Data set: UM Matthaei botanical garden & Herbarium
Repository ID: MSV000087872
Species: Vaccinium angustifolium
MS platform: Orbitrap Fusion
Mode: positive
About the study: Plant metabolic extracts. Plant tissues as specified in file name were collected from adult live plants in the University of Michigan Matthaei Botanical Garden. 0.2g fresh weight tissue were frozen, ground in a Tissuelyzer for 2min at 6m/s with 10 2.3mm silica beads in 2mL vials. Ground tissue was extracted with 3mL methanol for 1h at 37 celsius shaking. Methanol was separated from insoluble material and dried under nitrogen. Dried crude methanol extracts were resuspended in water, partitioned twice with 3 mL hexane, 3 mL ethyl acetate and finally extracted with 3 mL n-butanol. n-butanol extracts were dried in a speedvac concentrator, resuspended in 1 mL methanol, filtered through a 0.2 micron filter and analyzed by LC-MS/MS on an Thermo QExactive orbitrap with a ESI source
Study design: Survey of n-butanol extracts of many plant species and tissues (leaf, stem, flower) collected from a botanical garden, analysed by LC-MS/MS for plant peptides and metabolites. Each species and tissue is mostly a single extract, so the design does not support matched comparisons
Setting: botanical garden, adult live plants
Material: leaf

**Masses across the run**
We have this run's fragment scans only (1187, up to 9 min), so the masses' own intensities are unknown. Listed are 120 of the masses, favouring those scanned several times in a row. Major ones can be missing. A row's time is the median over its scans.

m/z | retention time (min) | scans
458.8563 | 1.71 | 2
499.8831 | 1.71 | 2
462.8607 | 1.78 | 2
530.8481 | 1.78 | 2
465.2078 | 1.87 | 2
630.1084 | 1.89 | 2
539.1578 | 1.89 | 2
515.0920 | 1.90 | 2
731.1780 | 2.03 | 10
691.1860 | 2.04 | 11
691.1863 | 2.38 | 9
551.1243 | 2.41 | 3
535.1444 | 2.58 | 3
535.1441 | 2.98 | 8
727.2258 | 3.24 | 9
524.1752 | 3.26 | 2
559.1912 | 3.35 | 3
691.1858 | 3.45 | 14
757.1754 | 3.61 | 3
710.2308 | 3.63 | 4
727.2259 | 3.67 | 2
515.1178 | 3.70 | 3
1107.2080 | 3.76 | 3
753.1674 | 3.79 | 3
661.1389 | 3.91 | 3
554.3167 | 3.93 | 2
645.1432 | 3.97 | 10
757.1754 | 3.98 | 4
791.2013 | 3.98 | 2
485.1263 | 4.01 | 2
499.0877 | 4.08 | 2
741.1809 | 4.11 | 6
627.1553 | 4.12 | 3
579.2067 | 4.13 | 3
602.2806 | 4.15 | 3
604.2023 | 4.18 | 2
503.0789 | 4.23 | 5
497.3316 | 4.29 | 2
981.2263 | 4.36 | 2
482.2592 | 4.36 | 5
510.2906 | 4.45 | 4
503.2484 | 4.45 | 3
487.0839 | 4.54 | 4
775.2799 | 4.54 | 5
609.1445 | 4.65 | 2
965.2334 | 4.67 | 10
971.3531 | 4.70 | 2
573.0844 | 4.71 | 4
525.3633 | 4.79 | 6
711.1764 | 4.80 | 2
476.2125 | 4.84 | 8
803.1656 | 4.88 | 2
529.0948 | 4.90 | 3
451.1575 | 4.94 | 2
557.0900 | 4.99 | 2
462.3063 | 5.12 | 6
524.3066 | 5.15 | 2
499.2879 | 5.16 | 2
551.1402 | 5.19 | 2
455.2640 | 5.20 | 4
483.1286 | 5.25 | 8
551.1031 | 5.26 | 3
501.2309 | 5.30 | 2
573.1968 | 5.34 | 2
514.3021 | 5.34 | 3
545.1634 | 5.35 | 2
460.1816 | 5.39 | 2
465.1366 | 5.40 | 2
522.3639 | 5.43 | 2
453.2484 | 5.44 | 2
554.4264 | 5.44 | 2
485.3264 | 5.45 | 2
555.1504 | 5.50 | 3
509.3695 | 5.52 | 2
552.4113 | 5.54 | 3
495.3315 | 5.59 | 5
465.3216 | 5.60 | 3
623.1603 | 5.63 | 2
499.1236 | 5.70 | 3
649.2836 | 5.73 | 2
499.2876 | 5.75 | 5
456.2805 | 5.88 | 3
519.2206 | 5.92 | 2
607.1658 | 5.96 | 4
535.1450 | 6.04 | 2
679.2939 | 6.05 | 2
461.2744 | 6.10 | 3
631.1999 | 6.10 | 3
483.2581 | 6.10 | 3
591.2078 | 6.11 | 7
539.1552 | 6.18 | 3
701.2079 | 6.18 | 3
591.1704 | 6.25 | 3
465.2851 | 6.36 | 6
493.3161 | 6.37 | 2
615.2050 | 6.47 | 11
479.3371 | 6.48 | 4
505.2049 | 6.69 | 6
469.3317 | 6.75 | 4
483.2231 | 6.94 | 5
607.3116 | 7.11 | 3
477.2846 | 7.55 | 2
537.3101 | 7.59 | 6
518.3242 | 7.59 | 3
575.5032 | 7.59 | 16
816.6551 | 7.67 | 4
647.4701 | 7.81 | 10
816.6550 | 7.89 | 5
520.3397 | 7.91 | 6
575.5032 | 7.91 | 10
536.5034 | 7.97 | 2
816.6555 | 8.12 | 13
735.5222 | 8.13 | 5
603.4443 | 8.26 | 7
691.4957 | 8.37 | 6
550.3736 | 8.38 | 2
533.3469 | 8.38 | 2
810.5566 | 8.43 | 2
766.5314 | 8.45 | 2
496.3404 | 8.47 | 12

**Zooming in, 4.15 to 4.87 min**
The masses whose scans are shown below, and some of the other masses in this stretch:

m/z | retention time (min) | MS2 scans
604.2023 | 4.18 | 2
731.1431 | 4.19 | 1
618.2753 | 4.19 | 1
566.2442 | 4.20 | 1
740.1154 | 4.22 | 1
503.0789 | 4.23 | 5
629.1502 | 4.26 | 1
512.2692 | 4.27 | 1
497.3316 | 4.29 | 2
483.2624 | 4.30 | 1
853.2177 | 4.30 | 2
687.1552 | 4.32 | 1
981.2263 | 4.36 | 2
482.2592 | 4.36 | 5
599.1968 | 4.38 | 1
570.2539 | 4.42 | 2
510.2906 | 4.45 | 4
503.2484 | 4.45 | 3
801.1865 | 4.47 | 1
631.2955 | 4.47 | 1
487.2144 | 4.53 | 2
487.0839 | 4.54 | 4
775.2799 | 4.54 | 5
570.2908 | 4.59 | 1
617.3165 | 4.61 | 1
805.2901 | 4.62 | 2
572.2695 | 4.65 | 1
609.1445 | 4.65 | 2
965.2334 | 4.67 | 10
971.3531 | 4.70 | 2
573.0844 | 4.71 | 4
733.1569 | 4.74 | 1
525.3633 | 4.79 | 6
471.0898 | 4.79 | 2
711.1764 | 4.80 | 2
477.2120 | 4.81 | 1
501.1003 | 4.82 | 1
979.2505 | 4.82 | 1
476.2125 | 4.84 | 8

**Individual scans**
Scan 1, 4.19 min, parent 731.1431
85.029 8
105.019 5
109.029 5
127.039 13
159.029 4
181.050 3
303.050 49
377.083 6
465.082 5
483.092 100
C31H32NaO19+; most likely C31H32O19 as [M+Na]+. No structure assigned.
Peaks:
  m/z 85.029 C4H5O2+
  m/z 105.019 C3H5O4+
  m/z 109.029 C6H5O2+
  m/z 127.039 C6H7O3+
  m/z 159.029 C6H7O5+

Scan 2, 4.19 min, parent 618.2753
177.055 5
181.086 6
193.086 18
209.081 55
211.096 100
C28H44NO14+; most likely C28H40O14 as [M+NH4]+. No structure assigned.
Structure candidates for C28H40O14 [M+NH4]+, most likely first:
  COc1cc(C(OC2OC(CO)C(O)C(O)C2O)C(CO)Oc2c(OC)cc(CCCO)cc2OC)cc(OC)c1O (in silico): 0.06
  COc1cc(CCCO)cc(OC)c1OC(CO)C(O)c1cc(OC)c(OC2OC(CO)C(O)C(O)C2O)c(OC)c1 (in silico): 0.04
  COc1cc(C(O)C(COC2OC(CO)C(O)C(O)C2O)Oc2c(OC)cc(CCCO)cc2OC)cc(OC)c1O (in silico): 0.03
  other: 0.87
Peaks:
  m/z 177.055 C10H9O3+
  m/z 181.086 C10H13O3+
  m/z 193.086 C11H13O3+
  m/z 209.081 C11H13O4+
  m/z 211.096 C11H15O4+

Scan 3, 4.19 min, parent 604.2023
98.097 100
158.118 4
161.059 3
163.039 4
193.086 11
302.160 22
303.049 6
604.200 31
Tentative formulas, best first: C29H34NO13+, score 0.73. Assuming C29H34NO13+: peaks explained: 303.049 C15H11O7+, 302.160 C14H24NO6+, 193.086 C11H13O3+, 163.039 C9H7O3+, 158.118 C8H16NO2+.

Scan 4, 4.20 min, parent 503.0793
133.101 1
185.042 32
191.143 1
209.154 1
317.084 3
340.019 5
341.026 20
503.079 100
Tentatively Myricetin-3-O-galactoside, O=c1c(OC2OC(CO)C(O)C(O)C2O)c(-c2cc(O)c(O)c(O)c2)oc2cc(O)cc(O)c12 or a related isomer (C21H20O13, [M+Na]+). Likely class: Flavonoids.
Peaks:
  m/z 133.101 C10H13+
  m/z 185.042 C6H10NaO5+
  m/z 340.019 C15H9NaO8+•
  m/z 341.026 C15H10NaO8+ loss of C6H10O5
  m/z 503.079 C21H20NaO13+ precursor

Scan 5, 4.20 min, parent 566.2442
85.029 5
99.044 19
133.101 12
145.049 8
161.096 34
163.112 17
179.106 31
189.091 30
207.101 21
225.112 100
C24H40NO14+; most likely C24H36O14 as [M+NH4]+. No structure assigned.
Peaks:
  m/z 85.029 C4H5O2+
  m/z 99.044 C5H7O2+
  m/z 133.101 C10H13+
  m/z 145.049 C6H9O4+
  m/z 161.096 C11H13O+
  m/z 163.112 C11H15O+
  m/z 179.106 C11H15O2+
  m/z 189.091 C12H13O2+
  m/z 207.101 C12H15O3+
  m/z 225.112 C12H17O4+

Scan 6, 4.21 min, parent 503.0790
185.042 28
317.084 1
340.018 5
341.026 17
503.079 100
Tentatively Myricetin-3-O-galactoside, O=c1c(OC2OC(CO)C(O)C(O)C2O)c(-c2cc(O)c(O)c(O)c2)oc2cc(O)cc(O)c12 or a related isomer (C21H20O13, [M+Na]+). Likely class: Flavonoids.
Peaks:
  m/z 185.042 C6H10NaO5+
  m/z 340.018 C15H9NaO8+•
  m/z 341.026 C15H10NaO8+ loss of C6H10O5
  m/z 503.079 C21H20NaO13+ precursor

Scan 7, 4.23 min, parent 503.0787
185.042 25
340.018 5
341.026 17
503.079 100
Tentatively Myricetin-3-O-galactoside, O=c1c(OC2OC(CO)C(O)C(O)C2O)c(-c2cc(O)c(O)c(O)c2)oc2cc(O)cc(O)c12 or a related isomer (C21H20O13, [M+Na]+). Likely class: Flavonoids.
Peaks:
  m/z 185.042 C6H10NaO5+
  m/z 340.018 C15H9NaO8+•
  m/z 341.026 C15H10NaO8+ loss of C6H10O5
  m/z 503.079 C21H20NaO13+ precursor

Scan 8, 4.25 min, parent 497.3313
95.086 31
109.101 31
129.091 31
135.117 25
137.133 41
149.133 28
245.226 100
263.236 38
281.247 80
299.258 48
By mass alone: 149.133 C11H17+, 137.133 C10H17+, 135.117 C10H15+, 109.101 C8H13+, 95.086 C7H11+.

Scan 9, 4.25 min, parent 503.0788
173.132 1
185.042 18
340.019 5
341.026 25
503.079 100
Tentatively Myricetin-3-O-galactoside, O=c1c(OC2OC(CO)C(O)C(O)C2O)c(-c2cc(O)c(O)c(O)c2)oc2cc(O)cc(O)c12 or a related isomer (C21H20O13, [M+Na]+). Likely class: Flavonoids.
Peaks:
  m/z 185.042 C6H10NaO5+
  m/z 340.019 C15H9NaO8+•
  m/z 341.026 C15H10NaO8+ loss of C6H10O5
  m/z 503.079 C21H20NaO13+ precursor

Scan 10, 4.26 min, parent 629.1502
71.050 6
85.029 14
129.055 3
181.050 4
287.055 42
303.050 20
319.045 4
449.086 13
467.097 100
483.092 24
Precursor loses C6H10O4 to 483.092, C6H10O5 to 467.097, C6H12O6 to 449.086. Tentative formulas, best first: C30H29O15+, score 0.86. Top candidate: [M+H]+ of C30H28O15. Assuming C30H29O15+: fragments: 483.092 C24H19O11+, 467.097 C24H19O10+, 449.086 C24H17O9+, 319.045 C15H11O8+, 303.050 C15H11O7+, 287.055 C15H11O6+, 85.029 C4H5O2+, 71.050 C4H7O+.

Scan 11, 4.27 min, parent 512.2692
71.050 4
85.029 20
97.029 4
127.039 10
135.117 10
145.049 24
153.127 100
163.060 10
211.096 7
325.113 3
C22H42NO12+; most likely C22H38O12 as [M+NH4]+. No structure assigned.
Peaks:
  m/z 85.029 C4H5O2+
  m/z 97.029 C5H5O2+
  m/z 127.039 C6H7O3+
  m/z 135.117 C10H15+
  m/z 145.049 C6H9O4+
  m/z 153.127 C10H17O+
  m/z 163.060 C6H11O5+
  m/z 211.096 C11H15O4+

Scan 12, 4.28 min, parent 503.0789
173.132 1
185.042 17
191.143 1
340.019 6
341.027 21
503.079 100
Tentatively Myricetin-3-O-galactoside, O=c1c(OC2OC(CO)C(O)C(O)C2O)c(-c2cc(O)c(O)c(O)c2)oc2cc(O)cc(O)c12 or a related isomer (C21H20O13, [M+Na]+). Likely class: Flavonoids.
Peaks:
  m/z 185.042 C6H10NaO5+
  m/z 340.019 C15H9NaO8+•
  m/z 341.027 C15H10NaO8+ loss of C6H10O5
  m/z 503.079 C21H20NaO13+ precursor

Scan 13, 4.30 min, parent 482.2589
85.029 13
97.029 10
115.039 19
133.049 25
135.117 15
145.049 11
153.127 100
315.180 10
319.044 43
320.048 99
C21H40NO11+; most likely C21H36O11 as [M+NH4]+. No structure assigned.
Peaks:
  m/z 85.029 C4H5O2+
  m/z 97.029 C5H5O2+
  m/z 115.039 C5H7O3+
  m/z 133.049 C5H9O4+
  m/z 135.117 C10H15+
  m/z 145.049 C6H9O4+
  m/z 153.127 C10H17O+
  m/z 315.180 C16H27O6+ loss of C5H13NO5

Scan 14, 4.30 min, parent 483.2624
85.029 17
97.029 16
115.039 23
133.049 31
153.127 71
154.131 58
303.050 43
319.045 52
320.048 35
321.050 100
The ion is C21H40NO11+. The selected precursor is its M+1 isotope peak.

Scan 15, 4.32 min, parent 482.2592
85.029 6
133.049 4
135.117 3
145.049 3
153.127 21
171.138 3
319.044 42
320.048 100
C21H40NO11+; most likely C21H36O11 as [M+NH4]+. No structure assigned. Some main peaks are unassigned, so the spectrum may be mixed.

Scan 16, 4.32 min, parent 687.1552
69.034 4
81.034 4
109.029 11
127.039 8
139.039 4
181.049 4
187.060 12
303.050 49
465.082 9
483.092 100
Tentative formulas, best first: C32H31O17+, score 0.89. Top candidate: [M+H]+ of C32H30O17. Assuming C32H31O17+: assigned ions: 483.092 C24H19O11+, 465.082 C24H17O10+, 303.050 C15H11O7+, 187.060 C8H11O5+, 127.039 C6H7O3+, 109.029 C6H5O2+, 81.034 C5H5O+.

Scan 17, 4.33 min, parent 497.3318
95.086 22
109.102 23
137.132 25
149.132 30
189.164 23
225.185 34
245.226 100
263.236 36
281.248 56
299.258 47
By mass alone: 149.132 C11H17+, 137.132 C10H17+, 109.102 C8H13+, 95.086 C7H11+.

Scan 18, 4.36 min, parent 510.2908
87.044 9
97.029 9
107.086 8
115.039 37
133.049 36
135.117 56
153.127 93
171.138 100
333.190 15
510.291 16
The ion is C23H44NO11+. This scan alone may not settle the call.
Peaks:
  m/z 87.044 C4H7O2+
  m/z 97.029 C5H5O2+
  m/z 107.086 C8H11+
  m/z 115.039 C5H7O3+
  m/z 133.049 C5H9O4+
  m/z 135.117 C10H15+
  m/z 153.127 C10H17O+
  m/z 171.138 C10H19O2+
  m/z 333.190 C16H29O7+ loss of C7H15NO4
  m/z 510.291 C23H44NO11+ precursor

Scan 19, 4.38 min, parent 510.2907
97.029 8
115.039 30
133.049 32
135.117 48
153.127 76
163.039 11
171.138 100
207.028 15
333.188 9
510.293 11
Ion formula probably C23H44NO11+. This scan alone may not settle the call.
Peaks:
  m/z 97.029 C5H5O2+
  m/z 115.039 C5H7O3+
  m/z 133.049 C5H9O4+
  m/z 135.117 C10H15+
  m/z 153.127 C10H17O+
  m/z 163.039 C9H7O3+
  m/z 171.138 C10H19O2+
  m/z 207.028 C10H7O5+
  m/z 510.293 C23H44NO11+ precursor

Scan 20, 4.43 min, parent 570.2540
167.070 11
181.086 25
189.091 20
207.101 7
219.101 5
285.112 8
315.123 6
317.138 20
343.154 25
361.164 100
Tentatively COc1cc(C2Oc3c(OC)cc(CCCO)cc3C2COC2OC(CO)C(O)C(O)C2O)cc(OC)c1O or a related isomer (C27H36O12, [M+NH4]+). Likely class: 2-arylbenzofuran flavonoids.
Peaks:
  m/z 167.070 C9H11O3+
  m/z 181.086 C10H13O3+
  m/z 189.091 C12H13O2+
  m/z 207.101 C12H15O3+
  m/z 219.101 C13H15O3+
  m/z 285.112 C17H17O4+
  m/z 315.123 C18H19O5+
  m/z 317.138 C18H21O5+
  m/z 343.154 C20H23O5+
  m/z 361.164 C20H25O6+

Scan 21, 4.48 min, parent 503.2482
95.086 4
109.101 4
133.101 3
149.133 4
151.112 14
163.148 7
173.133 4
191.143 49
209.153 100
The ion is C24H39O11+. Likely class: Fatty Acyls.
Peaks:
  m/z 109.101 C8H13+
  m/z 149.133 C11H17+
  m/z 151.112 C10H15O+
  m/z 163.148 C12H19+
  m/z 173.133 C13H17+
  m/z 191.143 C13H19O+
  m/z 209.153 C13H21O2+

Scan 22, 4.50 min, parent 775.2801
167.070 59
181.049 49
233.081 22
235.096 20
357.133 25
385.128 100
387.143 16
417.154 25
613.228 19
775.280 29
The ion is C38H47O17+. Likely class: Lignan glycosides.
Peaks:
  m/z 167.070 C9H11O3+
  m/z 181.049 C9H9O4+
  m/z 233.081 C13H13O4+
  m/z 235.096 C13H15O4+
  m/z 357.133 C20H21O6+
  m/z 385.128 C21H21O7+
  m/z 387.143 C21H23O7+
  m/z 417.154 C22H25O8+
  m/z 613.228 C32H37O12+ loss of C6H10O5
  m/z 775.280 C38H47O17+ precursor

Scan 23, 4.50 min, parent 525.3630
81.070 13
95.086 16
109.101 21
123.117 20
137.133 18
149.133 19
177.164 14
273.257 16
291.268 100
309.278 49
By mass alone: 149.133 C11H17+, 137.133 C10H17+, 123.117 C9H15+, 109.101 C8H13+, 95.086 C7H11+, 81.070 C6H9+.

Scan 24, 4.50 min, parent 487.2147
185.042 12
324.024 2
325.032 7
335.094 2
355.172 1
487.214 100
Ion formula probably C21H36NaO11+. This scan alone may not settle the call.
Structure candidates for C21H36O11 [M+Na]+, most likely first:
  C=CC(C)(CCC=C(C)CO)OC1OC(COC2OCC(O)C(O)C2O)C(O)C(O)C1O: 0.11
  C=CC(C)(CCC=C(C)CO)OC1OC(COC2OCC(O)(CO)C2O)C(O)C(O)C1O: 0.03
  other: 0.86
Peaks:
  m/z 185.042 C6H10NaO5+
  m/z 335.094 C11H20NaO10+ loss of C10H16O
  m/z 355.172 C16H28NaO7+ loss of C5H8O4
  m/z 487.214 C21H36NaO11+ precursor

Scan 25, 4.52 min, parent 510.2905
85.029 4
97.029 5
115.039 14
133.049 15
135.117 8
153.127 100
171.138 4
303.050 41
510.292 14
Ion formula probably C23H44NO11+.
Peaks:
  m/z 85.029 C4H5O2+
  m/z 97.029 C5H5O2+
  m/z 115.039 C5H7O3+
  m/z 133.049 C5H9O4+
  m/z 135.117 C10H15+
  m/z 153.127 C10H17O+
  m/z 510.292 C23H44NO11+ precursor

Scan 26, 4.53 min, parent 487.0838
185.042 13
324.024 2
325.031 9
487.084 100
Tentatively Hyperoside, O=c1c(OC2OC(CO)C(O)C(O)C2O)c(-c2ccc(O)c(O)c2)oc2cc(O)cc(O)c12 or a related isomer (C21H20O12, [M+Na]+). Likely class: Flavonoids.
Peaks:
  m/z 185.042 C6H10NaO5+
  m/z 324.024 C15H9NaO7+•
  m/z 325.031 C15H10NaO7+ loss of C6H10O5
  m/z 487.084 C21H20NaO12+ precursor

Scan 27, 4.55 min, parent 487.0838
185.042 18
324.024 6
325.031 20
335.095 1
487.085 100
Tentatively Hyperoside, O=c1c(OC2OC(CO)C(O)C(O)C2O)c(-c2ccc(O)c(O)c2)oc2cc(O)cc(O)c12 or a related isomer (C21H20O12, [M+Na]+). Likely class: Flavonoids.
Peaks:
  m/z 185.042 C6H10NaO5+
  m/z 324.024 C15H9NaO7+•
  m/z 325.031 C15H10NaO7+ loss of C6H10O5
  m/z 487.085 C21H20NaO12+ precursor

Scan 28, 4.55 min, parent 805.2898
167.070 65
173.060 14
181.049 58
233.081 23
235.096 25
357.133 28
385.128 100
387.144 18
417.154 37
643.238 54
The ion is C39H49O18+. Likely class: Lignan glycosides.
Peaks:
  m/z 167.070 C9H11O3+
  m/z 173.060 C11H9O2+
  m/z 181.049 C9H9O4+
  m/z 233.081 C13H13O4+
  m/z 235.096 C13H15O4+
  m/z 357.133 C20H21O6+
  m/z 385.128 C21H21O7+
  m/z 387.144 C21H23O7+
  m/z 417.154 C22H25O8+
  m/z 643.238 C33H39O13+ loss of C6H10O5

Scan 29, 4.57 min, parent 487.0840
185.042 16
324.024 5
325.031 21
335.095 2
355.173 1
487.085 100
Tentatively Hyperoside, O=c1c(OC2OC(CO)C(O)C(O)C2O)c(-c2ccc(O)c(O)c2)oc2cc(O)cc(O)c12 or a related isomer (C21H20O12, [M+Na]+). Likely class: Flavonoids.
Peaks:
  m/z 185.042 C6H10NaO5+
  m/z 324.024 C15H9NaO7+•
  m/z 325.031 C15H10NaO7+ loss of C6H10O5
  m/z 487.085 C21H20NaO12+ precursor

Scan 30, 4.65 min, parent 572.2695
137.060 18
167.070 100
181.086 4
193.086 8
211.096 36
C27H42NO12+; most likely C27H38O12 as [M+NH4]+. No structure assigned. Likely class: Lignan glycosides.
Peaks:
  m/z 137.060 C8H9O2+
  m/z 167.070 C9H11O3+
  m/z 181.086 C10H13O3+
  m/z 193.086 C11H13O3+
  m/z 211.096 C11H15O4+

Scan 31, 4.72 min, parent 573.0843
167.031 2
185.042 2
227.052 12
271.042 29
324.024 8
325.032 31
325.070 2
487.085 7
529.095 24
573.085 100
Tentative: Quercetin 3-O-malonylglucoside (C24H22O15, [M+Na]+), O=C(O)CC(=O)OCC1OC(Oc2c(-c3ccc(O)c(O)c3)oc3cc(O)cc(O)c3c2=O)C(O)C(O)C1O, or a close isomer.
Peaks:
  m/z 167.031 C6H8NaO4+
  m/z 185.042 C6H10NaO5+
  m/z 227.052 C8H12NaO6+
  m/z 271.042 C9H12NaO8+
  m/z 324.024 C15H9NaO7+•
  m/z 325.032 C15H10NaO7+
  m/z 487.085 C21H20NaO12+ loss of C3H2O3
  m/z 529.095 C23H22NaO13+ loss of CO2
  m/z 573.085 C24H22NaO15+ precursor

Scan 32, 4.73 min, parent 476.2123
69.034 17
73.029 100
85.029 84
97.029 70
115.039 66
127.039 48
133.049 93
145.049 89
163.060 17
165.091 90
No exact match. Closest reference: Glucopyranoside, 2-phenylethyl 2-O-beta-D-xylopyranosyl-, OCC1OC(OCCc2ccccc2)C(OC2OCC(O)C(O)C2O)C(O)C1O ([M+NH4]+ 434.2021), shifted by +42.0106 (+C2H2O). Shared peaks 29, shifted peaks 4. So [M+NH4]+ of C21H30O11. The link is tentative.
Peaks:
  m/z 69.034 C4H5O+
  m/z 73.029 C3H5O2+
  m/z 85.029 C4H5O2+
  m/z 97.029 C5H5O2+
  m/z 115.039 C5H7O3+
  m/z 127.039 C6H7O3+
  m/z 133.049 C5H9O4+
  m/z 145.049 C6H9O4+
  m/z 163.060 C6H11O5+

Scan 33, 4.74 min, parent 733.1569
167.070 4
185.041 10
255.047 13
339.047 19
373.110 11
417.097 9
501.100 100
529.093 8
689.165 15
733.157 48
Ion formula probably C31H34NaO19+.
Structure candidates for C31H34O19 [M+Na]+, most likely first:
  COc1cc(O)c2c(=O)c(OC3OC(COC(=O)CC(=O)O)C(O)C(O)C3O)c(-c3ccc(OC4OC(CO)C(O)C(O)C4O)cc3)oc2c1: 0.08
  COc1cc(-c2oc3cc(OC4OC(COC(=O)CC(=O)O)C(O)C(O)C4O)cc(O)c3c(=O)c2OC2OC(C)C(O)C(O)C2O)ccc1O (in silico): 0.03
  other: 0.89
Peaks:
  m/z 167.070 C9H11O3+
  m/z 185.041 C6H10NaO5+
  m/z 255.047 C9H12NaO7+
  m/z 339.047 C16H12NaO7+
  m/z 373.110 C14H22NaO10+
  m/z 501.100 C22H22NaO12+
  m/z 529.093 C23H22NaO13+
  m/z 733.157 C31H34NaO19+ precursor

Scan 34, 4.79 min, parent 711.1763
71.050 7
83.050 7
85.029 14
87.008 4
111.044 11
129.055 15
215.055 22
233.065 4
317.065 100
The ion is C31H35O19+. Likely class: Flavonoids.
Peaks:
  m/z 71.050 C4H7O+
  m/z 83.050 C5H7O+
  m/z 85.029 C4H5O2+
  m/z 111.044 C6H7O2+
  m/z 129.055 C6H9O3+
  m/z 215.055 C9H11O6+
  m/z 317.065 C16H13O7+

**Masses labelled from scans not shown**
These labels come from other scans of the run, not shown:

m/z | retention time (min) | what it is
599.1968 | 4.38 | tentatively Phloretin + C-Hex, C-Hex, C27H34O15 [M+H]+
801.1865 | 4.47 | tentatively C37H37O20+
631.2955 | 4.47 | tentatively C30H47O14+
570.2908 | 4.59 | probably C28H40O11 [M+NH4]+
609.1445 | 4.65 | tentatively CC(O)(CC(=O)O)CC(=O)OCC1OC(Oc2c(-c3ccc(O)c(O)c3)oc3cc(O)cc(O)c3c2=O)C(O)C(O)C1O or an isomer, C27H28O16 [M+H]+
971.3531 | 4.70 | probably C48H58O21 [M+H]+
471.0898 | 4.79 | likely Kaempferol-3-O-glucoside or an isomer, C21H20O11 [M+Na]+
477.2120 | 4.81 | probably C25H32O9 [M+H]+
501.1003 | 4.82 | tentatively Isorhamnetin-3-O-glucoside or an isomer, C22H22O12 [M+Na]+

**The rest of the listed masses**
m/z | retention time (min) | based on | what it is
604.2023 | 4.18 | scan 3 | unassigned
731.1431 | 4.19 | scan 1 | probably C31H32O19 [M+Na]+
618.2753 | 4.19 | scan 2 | probably C28H40O14 [M+NH4]+
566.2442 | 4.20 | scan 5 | probably C24H36O14 [M+NH4]+
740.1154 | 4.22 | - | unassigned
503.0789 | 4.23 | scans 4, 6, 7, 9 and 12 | tentatively Myricetin-3-O-galactoside or an isomer, C21H20O13 [M+Na]+
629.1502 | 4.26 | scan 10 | unassigned
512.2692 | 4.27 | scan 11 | probably C22H38O12 [M+NH4]+
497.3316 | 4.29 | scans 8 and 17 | unassigned
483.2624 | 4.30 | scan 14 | perhaps an isotope peak of C21H40NO11+
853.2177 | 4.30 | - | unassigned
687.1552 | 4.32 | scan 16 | unassigned
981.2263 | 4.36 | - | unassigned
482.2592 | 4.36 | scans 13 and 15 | probably C21H36O11 [M+NH4]+
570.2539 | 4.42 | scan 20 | tentatively COc1cc(C2Oc3c(OC)cc(CCCO)cc3C2COC2OC(CO)C(O)C(O)C2O)cc(OC)c1O or an isomer, C27H36O12 [M+NH4]+
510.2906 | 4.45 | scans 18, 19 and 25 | probably C23H44NO11+
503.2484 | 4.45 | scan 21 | C24H39O11+
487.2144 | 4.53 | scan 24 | tentatively C21H36NaO11+
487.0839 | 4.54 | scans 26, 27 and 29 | tentatively Hyperoside or an isomer, C21H20O12 [M+Na]+
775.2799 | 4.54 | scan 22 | C38H47O17+
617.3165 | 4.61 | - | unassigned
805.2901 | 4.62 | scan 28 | C39H49O18+
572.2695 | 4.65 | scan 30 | probably C27H38O12 [M+NH4]+
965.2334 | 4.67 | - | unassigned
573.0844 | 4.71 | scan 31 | tentatively Quercetin 3-O-malonylglucoside or an isomer, C24H22O15 [M+Na]+
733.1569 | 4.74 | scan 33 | tentatively C31H34NaO19+
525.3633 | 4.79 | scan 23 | unassigned
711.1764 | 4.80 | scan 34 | C31H35O19+
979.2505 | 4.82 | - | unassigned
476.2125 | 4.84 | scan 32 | probably C21H30O11 [M+NH4]+